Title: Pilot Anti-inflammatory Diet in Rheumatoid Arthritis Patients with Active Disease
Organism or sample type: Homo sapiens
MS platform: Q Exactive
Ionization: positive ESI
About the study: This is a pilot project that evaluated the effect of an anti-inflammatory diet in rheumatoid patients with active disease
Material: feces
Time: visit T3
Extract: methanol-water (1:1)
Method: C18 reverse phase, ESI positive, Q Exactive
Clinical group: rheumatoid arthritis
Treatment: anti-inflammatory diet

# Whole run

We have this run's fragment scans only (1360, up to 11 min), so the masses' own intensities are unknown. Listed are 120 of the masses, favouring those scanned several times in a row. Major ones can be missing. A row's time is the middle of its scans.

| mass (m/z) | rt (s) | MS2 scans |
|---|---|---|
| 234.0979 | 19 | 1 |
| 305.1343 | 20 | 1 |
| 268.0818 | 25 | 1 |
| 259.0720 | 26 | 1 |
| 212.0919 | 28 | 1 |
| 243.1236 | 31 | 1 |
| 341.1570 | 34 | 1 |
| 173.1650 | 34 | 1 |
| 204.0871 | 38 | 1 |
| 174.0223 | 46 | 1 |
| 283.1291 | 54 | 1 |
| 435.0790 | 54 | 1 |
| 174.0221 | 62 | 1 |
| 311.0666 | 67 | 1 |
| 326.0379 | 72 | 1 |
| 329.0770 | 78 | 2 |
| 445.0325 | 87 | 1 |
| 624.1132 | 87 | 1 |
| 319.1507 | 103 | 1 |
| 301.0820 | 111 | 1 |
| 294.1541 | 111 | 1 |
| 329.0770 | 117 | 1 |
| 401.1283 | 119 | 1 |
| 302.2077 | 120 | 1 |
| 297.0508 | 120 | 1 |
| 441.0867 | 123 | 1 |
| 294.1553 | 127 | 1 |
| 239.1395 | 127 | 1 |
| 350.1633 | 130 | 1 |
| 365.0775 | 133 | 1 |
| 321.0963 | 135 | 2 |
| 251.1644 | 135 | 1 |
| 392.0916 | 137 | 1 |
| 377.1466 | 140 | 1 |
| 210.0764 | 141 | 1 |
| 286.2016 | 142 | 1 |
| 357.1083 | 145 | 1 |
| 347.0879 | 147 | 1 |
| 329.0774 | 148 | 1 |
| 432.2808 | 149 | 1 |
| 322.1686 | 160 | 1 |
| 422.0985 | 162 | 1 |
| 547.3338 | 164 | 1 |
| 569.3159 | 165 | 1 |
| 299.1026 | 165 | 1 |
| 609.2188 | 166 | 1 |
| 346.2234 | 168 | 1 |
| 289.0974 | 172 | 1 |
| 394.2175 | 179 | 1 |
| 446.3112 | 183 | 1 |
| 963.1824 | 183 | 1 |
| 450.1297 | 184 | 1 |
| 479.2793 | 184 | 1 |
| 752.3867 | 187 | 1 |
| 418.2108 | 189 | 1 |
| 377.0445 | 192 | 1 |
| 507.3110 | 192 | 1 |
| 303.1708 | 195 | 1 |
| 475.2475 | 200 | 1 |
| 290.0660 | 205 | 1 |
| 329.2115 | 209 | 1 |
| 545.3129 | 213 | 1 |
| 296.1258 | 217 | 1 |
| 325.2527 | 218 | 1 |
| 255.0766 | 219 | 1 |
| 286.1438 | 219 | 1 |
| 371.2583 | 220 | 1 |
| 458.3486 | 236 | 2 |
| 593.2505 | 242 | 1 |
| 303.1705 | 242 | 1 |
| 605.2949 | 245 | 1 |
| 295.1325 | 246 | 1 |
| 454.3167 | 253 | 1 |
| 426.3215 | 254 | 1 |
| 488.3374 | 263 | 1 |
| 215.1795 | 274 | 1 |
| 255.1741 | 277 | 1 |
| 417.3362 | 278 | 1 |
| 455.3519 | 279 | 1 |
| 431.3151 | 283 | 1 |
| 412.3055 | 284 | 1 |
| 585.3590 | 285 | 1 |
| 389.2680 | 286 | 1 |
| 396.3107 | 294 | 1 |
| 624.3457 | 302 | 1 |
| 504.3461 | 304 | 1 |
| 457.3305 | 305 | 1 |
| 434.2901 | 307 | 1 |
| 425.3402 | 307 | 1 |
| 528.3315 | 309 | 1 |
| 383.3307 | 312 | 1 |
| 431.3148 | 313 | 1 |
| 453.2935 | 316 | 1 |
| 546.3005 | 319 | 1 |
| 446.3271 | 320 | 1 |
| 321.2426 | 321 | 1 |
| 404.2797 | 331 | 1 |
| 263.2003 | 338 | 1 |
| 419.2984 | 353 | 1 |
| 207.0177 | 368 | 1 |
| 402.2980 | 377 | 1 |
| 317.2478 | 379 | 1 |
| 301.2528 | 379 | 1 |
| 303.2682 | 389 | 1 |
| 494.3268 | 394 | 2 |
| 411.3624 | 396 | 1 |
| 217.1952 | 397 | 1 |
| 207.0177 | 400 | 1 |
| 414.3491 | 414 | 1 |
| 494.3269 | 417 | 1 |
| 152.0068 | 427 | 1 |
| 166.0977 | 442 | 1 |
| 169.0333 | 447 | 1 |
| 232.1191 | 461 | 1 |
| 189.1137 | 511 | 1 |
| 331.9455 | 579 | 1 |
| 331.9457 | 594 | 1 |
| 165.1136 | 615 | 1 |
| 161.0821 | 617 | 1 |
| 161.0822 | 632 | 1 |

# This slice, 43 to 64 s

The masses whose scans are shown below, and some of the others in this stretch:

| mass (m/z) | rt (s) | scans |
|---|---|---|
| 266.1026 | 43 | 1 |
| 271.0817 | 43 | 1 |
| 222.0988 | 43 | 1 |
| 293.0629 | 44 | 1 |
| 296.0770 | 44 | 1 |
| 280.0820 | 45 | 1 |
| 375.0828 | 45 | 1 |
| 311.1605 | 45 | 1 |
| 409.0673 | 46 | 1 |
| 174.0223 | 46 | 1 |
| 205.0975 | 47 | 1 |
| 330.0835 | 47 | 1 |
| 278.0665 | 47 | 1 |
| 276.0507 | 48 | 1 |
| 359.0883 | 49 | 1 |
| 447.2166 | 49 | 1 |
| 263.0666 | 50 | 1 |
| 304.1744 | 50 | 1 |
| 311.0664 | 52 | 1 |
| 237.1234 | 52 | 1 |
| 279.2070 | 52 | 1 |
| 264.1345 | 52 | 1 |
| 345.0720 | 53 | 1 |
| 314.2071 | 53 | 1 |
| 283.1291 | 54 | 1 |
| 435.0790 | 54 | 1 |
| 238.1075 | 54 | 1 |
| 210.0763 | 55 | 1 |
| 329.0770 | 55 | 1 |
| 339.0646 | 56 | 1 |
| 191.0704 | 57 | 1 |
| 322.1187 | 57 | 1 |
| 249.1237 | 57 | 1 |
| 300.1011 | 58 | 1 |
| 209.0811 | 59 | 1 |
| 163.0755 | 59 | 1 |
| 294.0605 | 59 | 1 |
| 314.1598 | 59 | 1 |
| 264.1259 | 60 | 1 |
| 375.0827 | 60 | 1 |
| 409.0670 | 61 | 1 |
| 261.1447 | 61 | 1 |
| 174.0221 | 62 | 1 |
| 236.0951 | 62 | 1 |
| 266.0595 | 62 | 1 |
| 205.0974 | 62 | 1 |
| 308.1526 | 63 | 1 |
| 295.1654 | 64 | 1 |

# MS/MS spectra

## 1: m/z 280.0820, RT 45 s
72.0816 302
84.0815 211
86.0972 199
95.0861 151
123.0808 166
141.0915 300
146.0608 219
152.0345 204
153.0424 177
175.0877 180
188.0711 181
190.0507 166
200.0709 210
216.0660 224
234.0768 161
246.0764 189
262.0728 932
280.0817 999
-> Ion formula probably C13H14NO6+.
Peak formulas, by exact mass: 84.0815: C5H10N+ | 95.0861: C7H11+ | 123.0808: C8H11O+ | 146.0608: C9H8NO+ | 152.0345: C7H6NO3+ | 153.0424: C7H7NO3+• | 188.0711: C11H10NO2+ loss of C2H4O4 | 190.0507: C10H8NO3+ loss of C3H6O3 | 200.0709: C12H10NO2+ loss of CH4O4 | 216.0660: C12H10NO3+ loss of CH2O2 + H2O | 234.0768: C12H12NO4+ loss of CH2O2 | 280.0817: C13H14NO6+ precursor

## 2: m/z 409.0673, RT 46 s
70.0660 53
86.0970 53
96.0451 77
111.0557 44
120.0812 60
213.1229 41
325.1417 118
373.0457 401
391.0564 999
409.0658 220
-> Candidate ion formulas, none certain: C20H13N2O8+, score 0.60; C21H17N2O3S2+, score 0.34. The first would be C20H12N2O8 as [M+H]+. Losses from the precursor: H2O to 391.0564. Small ions: 120.0812 C8H10N+, 96.0451 C5H6NO+, 86.0970 C5H12N+.

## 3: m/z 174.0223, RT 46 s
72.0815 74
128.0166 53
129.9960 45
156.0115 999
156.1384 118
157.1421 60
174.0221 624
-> Tentatively 2-(1-hydroxyethyl)-1,3-thiazole-4-carboxylic acid, CC(O)c1nc(C(=O)O)cs1 (C6H7NO3S, [M+H]+).
Peak formulas, by exact mass: 128.0166: C5H6NOS+ loss of CH2O2 | 129.9960: C4H4NO2S+ loss of C2H4O | 156.0115: C6H6NO2S+ loss of H2O | 174.0221: C6H8NO3S+ precursor
Candidates for C6H7NO3S [M+H]+, with the chance of each: 2-(1-hydroxyethyl)-1,3-thiazole-4-carboxylic acid, CC(O)c1nc(C(=O)O)cs1, p=66% | other, p=34%

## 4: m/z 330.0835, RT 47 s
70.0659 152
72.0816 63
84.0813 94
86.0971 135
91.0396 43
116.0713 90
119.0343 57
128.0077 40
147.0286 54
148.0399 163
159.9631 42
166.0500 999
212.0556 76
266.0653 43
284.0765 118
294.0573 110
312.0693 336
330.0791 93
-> C13H16NO9+; most likely C13H15NO9 as [M+H]+. No structure assigned.
Peak formulas, by exact mass: 70.0659: C4H8N+ | 72.0816: C4H10N+ | 84.0813: C5H10N+ | 86.0971: C5H12N+ | 91.0396: C3H7O3+ | 116.0713: C5H10NO2+ | 119.0343: C4H7O4+ | 147.0286: C5H7O5+ | 148.0399: C8H6NO2+ | 166.0500: C8H8NO3+ | 212.0556: C9H10NO5+ | 284.0765: C12H14NO7+ loss of CH2O2 | 330.0791: C13H16NO9+ precursor

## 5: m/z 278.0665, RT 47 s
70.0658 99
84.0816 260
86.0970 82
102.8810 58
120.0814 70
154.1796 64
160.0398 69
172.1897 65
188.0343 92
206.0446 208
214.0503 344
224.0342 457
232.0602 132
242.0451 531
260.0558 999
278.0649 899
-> Composition C13H12NO6+; not identified further.
Peak formulas, by exact mass: 160.0398: C9H6NO2+ | 188.0343: C10H6NO3+ loss of C3H6O3 | 206.0446: C10H8NO4+ loss of C3H4O2 | 214.0503: C12H8NO3+ loss of CH2O2 + H2O | 232.0602: C12H10NO4+ loss of CH2O2 | 242.0451: C13H8NO4+ loss of 2 H2O | 260.0558: C13H10NO5+ loss of H2O | 278.0649: C13H12NO6+ precursor

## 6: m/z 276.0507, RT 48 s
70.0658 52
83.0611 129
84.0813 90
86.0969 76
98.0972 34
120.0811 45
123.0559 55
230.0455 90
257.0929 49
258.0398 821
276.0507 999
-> Candidate ion formulas, none certain: C13H10NO6+, score 0.96. The first would be C13H9NO6 as [M+H]+. If C13H10NO6+: fragments: 258.0398 C13H8NO5+, 230.0455 C12H8NO4+. Losses from the precursor: H2O to 258.0398, CH2O2 to 230.0455.

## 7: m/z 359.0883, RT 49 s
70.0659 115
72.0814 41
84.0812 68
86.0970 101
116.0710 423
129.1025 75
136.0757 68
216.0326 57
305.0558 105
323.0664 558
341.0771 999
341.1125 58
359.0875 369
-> Candidate ion formulas, none certain: C17H15N2O7+, score 0.55. The first would be C17H14N2O7 as [M+H]+. If C17H15N2O7+: assigned product ions: 341.0771 C17H13N2O6+, 323.0664 C17H11N2O5+, 305.0558 C17H9N2O4+, 136.0757 C8H10NO+, 70.0659 C4H8N+.

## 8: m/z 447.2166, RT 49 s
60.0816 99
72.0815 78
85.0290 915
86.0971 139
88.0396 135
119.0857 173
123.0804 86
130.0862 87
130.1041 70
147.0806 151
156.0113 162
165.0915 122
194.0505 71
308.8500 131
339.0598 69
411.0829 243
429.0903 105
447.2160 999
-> Small ions: 130.0862 C6H12NO2+, 123.0804 C8H11O+, 119.0857 C9H11+, 88.0396 C3H6NO2+, 86.0971 C5H12N+, 85.0290 C4H5O2+, 72.0815 C4H10N+. Often a marker: 86.0971 (leucine or isoleucine immonium), 85.0290 (the acylcarnitine marker); isomers are possible.

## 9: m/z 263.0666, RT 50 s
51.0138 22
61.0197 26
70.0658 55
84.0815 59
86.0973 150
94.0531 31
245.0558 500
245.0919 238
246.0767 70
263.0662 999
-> Losses from the precursor: H2O to 245.0558. Small ions: 84.0815 C5H10N+.

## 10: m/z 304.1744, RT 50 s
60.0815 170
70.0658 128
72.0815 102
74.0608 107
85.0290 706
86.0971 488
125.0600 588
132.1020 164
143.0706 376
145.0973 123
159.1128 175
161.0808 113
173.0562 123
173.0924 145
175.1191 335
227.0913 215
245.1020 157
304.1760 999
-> acylcarnitine; CAR 7:1;O2; C14H25NO6; [M+H]+. Only the carbons, unsaturation and extra oxygens of the chain are known.
Peak formulas, by exact mass: 60.0815: C3H10N+ | 70.0658: C4H8N+ | 72.0815: C4H10N+ | 74.0608: C3H8NO+ | 85.0290: C4H5O2+ | 86.0971: C5H12N+ | 125.0600: C7H9O2+ | 132.1020: C6H14NO2+ | 143.0706: C7H11O3+ | 161.0808: C7H13O4+ | 227.0913: C11H15O5+ | 245.1020: C11H17O6+ loss of C3H9N | 304.1760: C14H26NO6+ precursor

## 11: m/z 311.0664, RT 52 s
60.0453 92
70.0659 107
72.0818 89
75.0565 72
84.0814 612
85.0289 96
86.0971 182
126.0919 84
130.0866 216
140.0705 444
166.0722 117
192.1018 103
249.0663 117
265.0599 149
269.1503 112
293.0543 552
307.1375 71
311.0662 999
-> Ion formula probably C16H11N2O5+. This scan alone may not settle the call.

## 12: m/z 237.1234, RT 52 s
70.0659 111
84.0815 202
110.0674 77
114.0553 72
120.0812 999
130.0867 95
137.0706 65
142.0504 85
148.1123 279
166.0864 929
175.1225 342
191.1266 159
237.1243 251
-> C12H17N2O3+; most likely C12H16N2O3 as [M+H]+. No structure assigned.
Peak formulas, by exact mass: 70.0659: C4H8N+ | 84.0815: C5H10N+ | 114.0553: C5H8NO2+ | 120.0812: C8H10N+ | 130.0867: C6H12NO2+ | 137.0706: C7H9N2O+ | 142.0504: C6H8NO3+ loss of C6H9N | 148.1123: C10H14N+ loss of C2H3NO3 | 166.0864: C9H12NO2+ loss of C3H5NO | 175.1225: C11H15N2+ loss of CH2O3 | 237.1243: C12H17N2O3+ precursor
Candidates for C12H16N2O3 [M+H]+, with the chance of each: Ala-phe, CC(N)C(=O)NC(Cc1ccccc1)C(=O)O, p=18% | other, p=82%

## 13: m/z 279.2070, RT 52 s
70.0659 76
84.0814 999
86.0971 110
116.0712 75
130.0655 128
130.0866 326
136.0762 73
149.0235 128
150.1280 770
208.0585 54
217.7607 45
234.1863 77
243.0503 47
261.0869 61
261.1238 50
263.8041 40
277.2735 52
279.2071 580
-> Composition C16H27N2O2+; not identified further. Class: Carboxylic acids and derivatives.
Peak formulas, by exact mass: 70.0659: C4H8N+ | 84.0814: C5H10N+ | 86.0971: C5H12N+ | 116.0712: C5H10NO2+ | 130.0655: C9H8N+ | 130.0866: C6H12NO2+ | 136.0762: C8H10NO+ | 150.1280: C10H16N+ | 234.1863: C15H24NO+ loss of CH3NO | 279.2071: C16H27N2O2+ precursor

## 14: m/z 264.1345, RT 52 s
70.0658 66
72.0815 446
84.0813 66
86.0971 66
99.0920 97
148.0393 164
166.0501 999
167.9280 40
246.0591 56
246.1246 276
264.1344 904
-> Ion formula probably C13H18N3O3+.
Peak formulas, by exact mass: 70.0658: C4H8N+ | 72.0815: C4H10N+ | 84.0813: C5H10N+ | 86.0971: C5H12N+ | 99.0920: C5H11N2+ | 148.0393: C8H6NO2+ | 166.0501: C8H8NO3+ loss of C5H10N2 | 246.1246: C13H16N3O2+ loss of H2O | 264.1344: C13H18N3O3+ precursor

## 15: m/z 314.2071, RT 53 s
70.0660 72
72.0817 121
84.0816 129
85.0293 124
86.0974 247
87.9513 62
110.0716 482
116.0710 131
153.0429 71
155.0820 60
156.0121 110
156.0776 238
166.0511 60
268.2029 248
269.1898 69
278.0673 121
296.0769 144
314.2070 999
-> Composition C15H28N3O4+; not identified further.
Peak formulas, by exact mass: 70.0660: C4H8N+ | 72.0817: C4H10N+ | 84.0816: C5H10N+ | 85.0293: C4H5O2+ | 86.0974: C5H12N+ | 110.0716: C5H8N3+ | 116.0710: C5H10NO2+ | 153.0429: C7H7NO3+• | 155.0820: C7H11N2O2+ | 156.0776: C6H10N3O2+ | 166.0511: C8H8NO3+ | 268.2029: C14H26N3O2+ loss of CH2O2 | 314.2070: C15H28N3O4+ precursor

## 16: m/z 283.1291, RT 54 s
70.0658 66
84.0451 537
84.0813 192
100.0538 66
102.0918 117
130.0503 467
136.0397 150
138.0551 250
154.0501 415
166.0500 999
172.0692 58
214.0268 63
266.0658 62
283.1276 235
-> Ion formula probably C13H19N2O5+.
Peak formulas, by exact mass: 70.0658: C4H8N+ | 84.0451: C4H6NO+ | 84.0813: C5H10N+ | 102.0918: C5H12NO+ | 130.0503: C5H8NO3+ | 136.0397: C7H6NO2+ | 138.0551: C7H8NO2+ | 154.0501: C7H8NO3+ | 166.0500: C8H8NO3+ | 283.1276: C13H19N2O5+ precursor

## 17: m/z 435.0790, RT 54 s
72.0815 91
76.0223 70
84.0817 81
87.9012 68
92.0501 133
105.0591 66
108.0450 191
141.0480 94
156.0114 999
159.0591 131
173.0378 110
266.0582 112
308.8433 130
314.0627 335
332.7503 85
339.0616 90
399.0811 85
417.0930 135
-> Small ions: 108.0450 C6H6NO+, 92.0501 C6H6N+, 72.0815 C4H10N+.

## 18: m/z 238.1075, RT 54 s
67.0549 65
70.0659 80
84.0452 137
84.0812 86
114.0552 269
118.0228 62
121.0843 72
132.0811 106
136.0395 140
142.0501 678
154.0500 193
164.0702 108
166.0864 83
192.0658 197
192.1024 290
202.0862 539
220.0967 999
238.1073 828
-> C12H16NO4+; most likely C12H15NO4 as [M+H]+. No structure assigned.
Peak formulas, by exact mass: 67.0549: C5H7+ | 70.0659: C4H8N+ | 84.0452: C4H6NO+ | 84.0812: C5H10N+ | 114.0552: C5H8NO2+ | 132.0811: C9H10N+ | 136.0395: C7H6NO2+ | 142.0501: C6H8NO3+ loss of C6H8O | 154.0500: C7H8NO3+ loss of C5H8O | 164.0702: C9H10NO2+ loss of C3H6O2 | 166.0864: C9H12NO2+ loss of C3H4O2 | 192.0658: C10H10NO3+ loss of C2H6O | 192.1024: C11H14NO2+ loss of CH2O2 | 202.0862: C12H12NO2+ loss of 2 H2O | 220.0967: C12H14NO3+ loss of H2O | 238.1073: C12H16NO4+ precursor

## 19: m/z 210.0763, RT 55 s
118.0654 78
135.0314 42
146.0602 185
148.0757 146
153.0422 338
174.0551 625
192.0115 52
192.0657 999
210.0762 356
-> C10H12NO4+; most likely C10H11NO4 as [M+H]+. No structure assigned.
Peak formulas, by exact mass: 118.0654: C8H8N+ loss of C2H4O4 | 146.0602: C9H8NO+ loss of CH2O2 + H2O | 148.0757: C9H10NO+ loss of CH2O3 | 153.0422: C7H7NO3+• | 174.0551: C10H8NO2+ loss of 2 H2O | 192.0657: C10H10NO3+ loss of H2O | 210.0762: C10H12NO4+ precursor
Candidates for C10H11NO4 [M+H]+, with the chance of each: CC(=O)CNc1cc(C(=O)O)ccc1O, p=24% | other, p=76%

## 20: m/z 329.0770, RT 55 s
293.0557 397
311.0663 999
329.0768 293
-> C16H13N2O6+; most likely C16H12N2O6 as [M+H]+. No structure assigned.
Peak formulas, by exact mass: 293.0557: C16H9N2O4+ loss of 2 H2O | 311.0663: C16H11N2O5+ loss of H2O | 329.0768: C16H13N2O6+ precursor
Candidates for C16H12N2O6 [M+H]+, with the chance of each: Actinocin, Cc1c2oc3c(C)ccc(C(=O)O)c3nc-2c(C(=O)O)c(N)c1=O, p=25% | O=C(O)c1cccc(N=CC=Nc2cccc(C(=O)O)c2O)c1O, p=8% | O=C(O)c1cc(N=CC=Nc2ccc(O)c(C(=O)O)c2)ccc1O, p=6% | O=C(O)c1ccc(N=CC=Nc2ccc(C(=O)O)c(O)c2)cc1O, p=4% | other, p=57%

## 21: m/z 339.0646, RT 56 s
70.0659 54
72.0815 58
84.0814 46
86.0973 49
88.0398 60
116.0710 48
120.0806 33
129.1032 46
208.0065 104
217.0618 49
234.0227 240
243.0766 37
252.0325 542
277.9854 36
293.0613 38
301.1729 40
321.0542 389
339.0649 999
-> Ion formula probably C14H15N2O6S+.
Peak formulas, by exact mass: 70.0659: C4H8N+ | 72.0815: C4H10N+ | 84.0814: C5H10N+ | 88.0398: C3H6NO2+ | 116.0710: C5H10NO2+ | 120.0806: C8H10N+ | 208.0065: C9H6NO3S+ | 217.0618: C11H9N2O3+ | 234.0227: C11H8NO3S+ | 243.0766: C13H11N2O3+ loss of CH4O3S | 252.0325: C11H10NO4S+ loss of C3H5NO2 | 321.0542: C14H13N2O5S+ loss of H2O | 339.0649: C14H15N2O6S+ precursor

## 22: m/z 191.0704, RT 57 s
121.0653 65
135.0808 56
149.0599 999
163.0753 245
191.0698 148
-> Composition C11H11O3+; not identified further.
Peak formulas, by exact mass: 121.0653: C8H9O+ loss of C3H2O2 | 135.0808: C9H11O+ loss of C2O2 | 149.0599: C9H9O2+ loss of C2H2O | 163.0753: C10H11O2+ loss of CO | 191.0698: C11H11O3+ precursor

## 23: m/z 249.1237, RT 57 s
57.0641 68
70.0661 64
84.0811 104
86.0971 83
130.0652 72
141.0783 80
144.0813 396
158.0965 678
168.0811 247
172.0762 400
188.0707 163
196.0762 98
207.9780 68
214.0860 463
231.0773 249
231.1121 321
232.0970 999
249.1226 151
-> Composition C13H17N2O3+; not identified further.
Peak formulas, by exact mass: 70.0661: C4H8N+ | 84.0811: C5H10N+ | 86.0971: C5H12N+ | 130.0652: C9H8N+ | 144.0813: C10H10N+ | 158.0965: C11H12N+ loss of C2H5NO3 | 168.0811: C12H10N+ | 172.0762: C11H10NO+ loss of C2H7NO2 | 188.0707: C11H10NO2+ loss of C2H7NO | 196.0762: C13H10NO+ loss of 2 H2O + NH3 | 214.0860: C13H12NO2+ loss of H2O + NH3 | 232.0970: C13H14NO3+ loss of NH3 | 249.1226: C13H17N2O3+ precursor
Candidates for C13H16N2O3 [M+H]+, with the chance of each: 2-amino-3-[2-(2-hydroxyethyl)-1H-indol-3-yl]propanoic acid, NC(Cc1c(CCO)[nH]c2ccccc12)C(=O)O, p=20% | other, p=80%

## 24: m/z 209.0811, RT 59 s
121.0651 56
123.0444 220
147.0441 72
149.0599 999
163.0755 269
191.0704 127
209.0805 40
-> Composition C11H13O4+; not identified further.
Peak formulas, by exact mass: 121.0651: C8H9O+ loss of C3H4O3 | 123.0444: C7H7O2+ loss of C4H6O2 | 147.0441: C9H7O2+ loss of C2H6O2 | 149.0599: C9H9O2+ loss of C2H4O2 | 163.0755: C10H11O2+ loss of CH2O2 | 191.0704: C11H11O3+ loss of H2O | 209.0805: C11H13O4+ precursor

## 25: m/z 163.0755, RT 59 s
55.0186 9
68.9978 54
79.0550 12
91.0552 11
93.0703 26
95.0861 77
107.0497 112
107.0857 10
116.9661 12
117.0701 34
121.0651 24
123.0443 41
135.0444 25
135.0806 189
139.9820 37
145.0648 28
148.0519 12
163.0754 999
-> [M+H]+ of Isosafrole (C10H10O2); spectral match. C1Oc2ccc(C=CC)cc2O1.
Peak formulas, by exact mass: 68.9978: C3HO2+ loss of C7H10 | 93.0703: C7H9+ loss of C3H2O2 | 107.0497: C7H7O+ loss of C3H4O | 117.0701: C9H9+ loss of CH2O2 | 121.0651: C8H9O+ loss of C2H2O | 123.0443: C7H7O2+ loss of C3H4 | 135.0806: C9H11O+ loss of CO | 145.0648: C10H9O+ loss of H2O | 163.0754: C10H11O2+ precursor

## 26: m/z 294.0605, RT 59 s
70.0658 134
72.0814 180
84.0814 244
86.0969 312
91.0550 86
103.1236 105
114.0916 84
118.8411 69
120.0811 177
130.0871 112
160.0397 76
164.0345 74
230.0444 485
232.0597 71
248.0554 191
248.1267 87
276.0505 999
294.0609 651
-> Ion formula probably C13H12NO7+.
Peak formulas, by exact mass: 91.0550: C7H7+ | 160.0397: C9H6NO2+ | 164.0345: C8H6NO3+ | 230.0444: C12H8NO4+ loss of CH2O2 + H2O | 248.0554: C12H10NO5+ loss of CH2O2 | 276.0505: C13H10NO6+ loss of H2O | 294.0609: C13H12NO7+ precursor

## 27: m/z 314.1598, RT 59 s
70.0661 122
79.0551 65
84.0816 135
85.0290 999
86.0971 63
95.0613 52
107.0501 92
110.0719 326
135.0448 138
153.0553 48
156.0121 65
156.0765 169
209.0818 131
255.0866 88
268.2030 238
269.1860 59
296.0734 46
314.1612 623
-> C15H24NO6+; most likely C15H23NO6 as [M+H]+. No structure assigned.
Peak formulas, by exact mass: 70.0661: C4H8N+ | 79.0551: C6H7+ | 84.0816: C5H10N+ | 85.0290: C4H5O2+ | 86.0971: C5H12N+ | 107.0501: C7H7O+ | 135.0448: C8H7O2+ | 153.0553: C8H9O3+ | 209.0818: C11H13O4+ | 255.0866: C12H15O6+ loss of C3H9N | 314.1612: C15H24NO6+ precursor

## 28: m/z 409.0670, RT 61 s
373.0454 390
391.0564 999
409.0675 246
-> Candidate ion formulas, none certain: C20H13N2O8+, score 0.85. The first would be C20H12N2O8 as [M+H]+. Losses from the precursor: H2O to 391.0564.

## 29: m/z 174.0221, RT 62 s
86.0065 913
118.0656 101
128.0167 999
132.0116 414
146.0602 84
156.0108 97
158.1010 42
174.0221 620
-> C6H8NO3S+; most likely C6H7NO3S as [M+H]+. No structure assigned.
Peak formulas, by exact mass: 86.0065: C3H4NS+ loss of C3H4O3 | 128.0167: C5H6NOS+ loss of CH2O2 | 132.0116: C4H6NO2S+ loss of C2H2O | 156.0108: C6H6NO2S+ loss of H2O | 174.0221: C6H8NO3S+ precursor
Candidates for C6H7NO3S [M+H]+, with the chance of each: CC(=O)C1=NC(C(=O)O)CS1 (in silico), p=21% | 7-oxo-4-thia-1-azabicyclo[3.2.0]heptane-2-carboxylic acid, O=C(O)C1CSC2CC(=O)N21, p=7% | other, p=72%

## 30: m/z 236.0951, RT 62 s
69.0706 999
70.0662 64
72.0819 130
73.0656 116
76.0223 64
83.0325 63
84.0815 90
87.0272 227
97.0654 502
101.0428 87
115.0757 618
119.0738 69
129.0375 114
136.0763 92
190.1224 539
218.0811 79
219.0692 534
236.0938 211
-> C9H18NO4S+; most likely C9H17NO4S as [M+H]+. No structure assigned.
Peak formulas, by exact mass: 69.0706: C5H9+ | 70.0662: C4H8N+ | 72.0819: C4H10N+ | 73.0656: C4H9O+ | 76.0223: C2H6NS+ | 84.0815: C5H10N+ | 87.0272: C4H7S+ | 97.0654: C6H9O+ | 101.0428: C5H9S+ | 115.0757: C6H11O2+ | 129.0375: C6H9OS+ | 136.0763: C8H10NO+ | 219.0692: C9H15O4S+ loss of NH3 | 236.0938: C9H18NO4S+ precursor
Candidates for C9H17NO4S [M+H]+, with the chance of each: 6-(2-amino-2-carboxyethyl)sulfanylhexanoic acid, NC(CSCCCCCC(=O)O)C(=O)O, p=41% | CCCC(CC(=O)O)SCC(N)C(=O)O (in silico), p=3% | other, p=56%

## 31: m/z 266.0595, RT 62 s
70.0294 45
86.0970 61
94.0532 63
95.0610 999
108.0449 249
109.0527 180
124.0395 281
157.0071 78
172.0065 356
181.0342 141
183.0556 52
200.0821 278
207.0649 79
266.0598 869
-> Tentatively 3-amino-4-hydroxy-N-pyridin-2-ylbenzenesulfonamide, Nc1cc(S(=O)(=O)Nc2ccccn2)ccc1O or a related isomer (C11H11N3O3S, [M+H]+).
Peak formulas, by exact mass: 70.0294: C3H4NO+ | 95.0610: C5H7N2+ | 108.0449: C6H6NO+ | 109.0527: C6H7NO+• | 124.0395: C6H6NO2+ | 157.0071: C5H5N2O2S+ | 172.0065: C6H6NO3S+ loss of C5H6N2 | 183.0556: C11H7N2O+ | 200.0821: C11H10N3O+ loss of H2O2S | 266.0598: C11H12N3O3S+ precursor

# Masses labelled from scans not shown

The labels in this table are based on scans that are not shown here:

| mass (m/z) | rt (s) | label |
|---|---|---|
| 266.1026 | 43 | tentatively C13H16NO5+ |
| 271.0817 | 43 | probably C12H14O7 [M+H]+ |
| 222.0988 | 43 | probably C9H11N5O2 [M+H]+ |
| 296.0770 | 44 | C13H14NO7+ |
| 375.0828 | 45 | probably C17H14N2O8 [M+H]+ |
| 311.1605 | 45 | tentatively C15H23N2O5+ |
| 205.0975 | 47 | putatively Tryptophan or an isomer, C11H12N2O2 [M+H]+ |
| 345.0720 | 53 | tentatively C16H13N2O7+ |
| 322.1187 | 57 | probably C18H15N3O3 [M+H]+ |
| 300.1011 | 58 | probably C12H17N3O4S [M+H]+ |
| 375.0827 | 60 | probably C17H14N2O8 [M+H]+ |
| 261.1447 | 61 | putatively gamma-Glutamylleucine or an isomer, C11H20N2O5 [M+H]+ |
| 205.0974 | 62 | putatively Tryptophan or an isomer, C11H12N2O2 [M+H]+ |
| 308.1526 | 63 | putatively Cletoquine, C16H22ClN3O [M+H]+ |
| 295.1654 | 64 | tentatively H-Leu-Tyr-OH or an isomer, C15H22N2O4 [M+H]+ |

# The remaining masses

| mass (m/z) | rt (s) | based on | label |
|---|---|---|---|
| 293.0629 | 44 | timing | probably [M+Na]+ of the molecule that gives 271.0817 (C12H14O7) |
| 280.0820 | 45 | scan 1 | tentatively C13H14NO6+ |
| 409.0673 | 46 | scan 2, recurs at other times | unknown (perhaps background, or a peak's tail) |
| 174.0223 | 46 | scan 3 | tentatively 2-(1-hydroxyethyl)-1,3-thiazole-4-carboxylic acid, C6H7NO3S [M+H]+ |
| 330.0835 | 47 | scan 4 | probably C13H15NO9 [M+H]+ |
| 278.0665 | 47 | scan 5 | C13H12NO6+ |
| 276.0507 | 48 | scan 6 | unknown |
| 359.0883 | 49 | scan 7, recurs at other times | unknown (perhaps background, or a peak's tail) |
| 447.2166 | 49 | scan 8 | unknown |
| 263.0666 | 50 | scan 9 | unknown |
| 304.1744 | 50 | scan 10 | CAR 7:1;O2, C14H25NO6 [M+H]+ |
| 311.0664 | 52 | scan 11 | tentatively C16H11N2O5+ |
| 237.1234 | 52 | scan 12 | probably C12H16N2O3 [M+H]+ |
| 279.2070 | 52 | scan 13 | C16H27N2O2+ |
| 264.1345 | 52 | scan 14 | tentatively C13H18N3O3+ |
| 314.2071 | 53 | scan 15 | C15H28N3O4+ |
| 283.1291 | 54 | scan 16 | tentatively C13H19N2O5+ |
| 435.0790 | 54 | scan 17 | unknown |
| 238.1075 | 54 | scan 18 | probably C12H15NO4 [M+H]+ |
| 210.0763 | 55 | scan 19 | probably C10H11NO4 [M+H]+ |
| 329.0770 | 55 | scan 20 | probably C16H12N2O6 [M+H]+ |
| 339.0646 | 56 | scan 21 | tentatively C14H15N2O6S+ |
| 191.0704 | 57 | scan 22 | C11H11O3+ |
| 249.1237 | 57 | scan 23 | C13H17N2O3+ |
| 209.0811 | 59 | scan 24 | C11H13O4+ |
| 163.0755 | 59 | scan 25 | putatively Isosafrole, C10H10O2 [M+H]+ |
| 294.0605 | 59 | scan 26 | tentatively C13H12NO7+ |
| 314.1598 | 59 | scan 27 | probably C15H23NO6 [M+H]+ |
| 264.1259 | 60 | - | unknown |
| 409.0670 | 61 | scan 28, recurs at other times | unknown (perhaps background, or a peak's tail) |
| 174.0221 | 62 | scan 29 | probably C6H7NO3S [M+H]+ |
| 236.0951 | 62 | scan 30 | probably C9H17NO4S [M+H]+ |
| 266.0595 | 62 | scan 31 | tentatively 3-amino-4-hydroxy-N-pyridin-2-ylbenzenesulfonamide or an isomer, C11H11N3O3S [M+H]+ |

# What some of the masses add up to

- At 43 s, 2 masses probably come from one molecule, C12H14O7: 271.0817 [M+H]+ and 293.0629 [M+Na]+.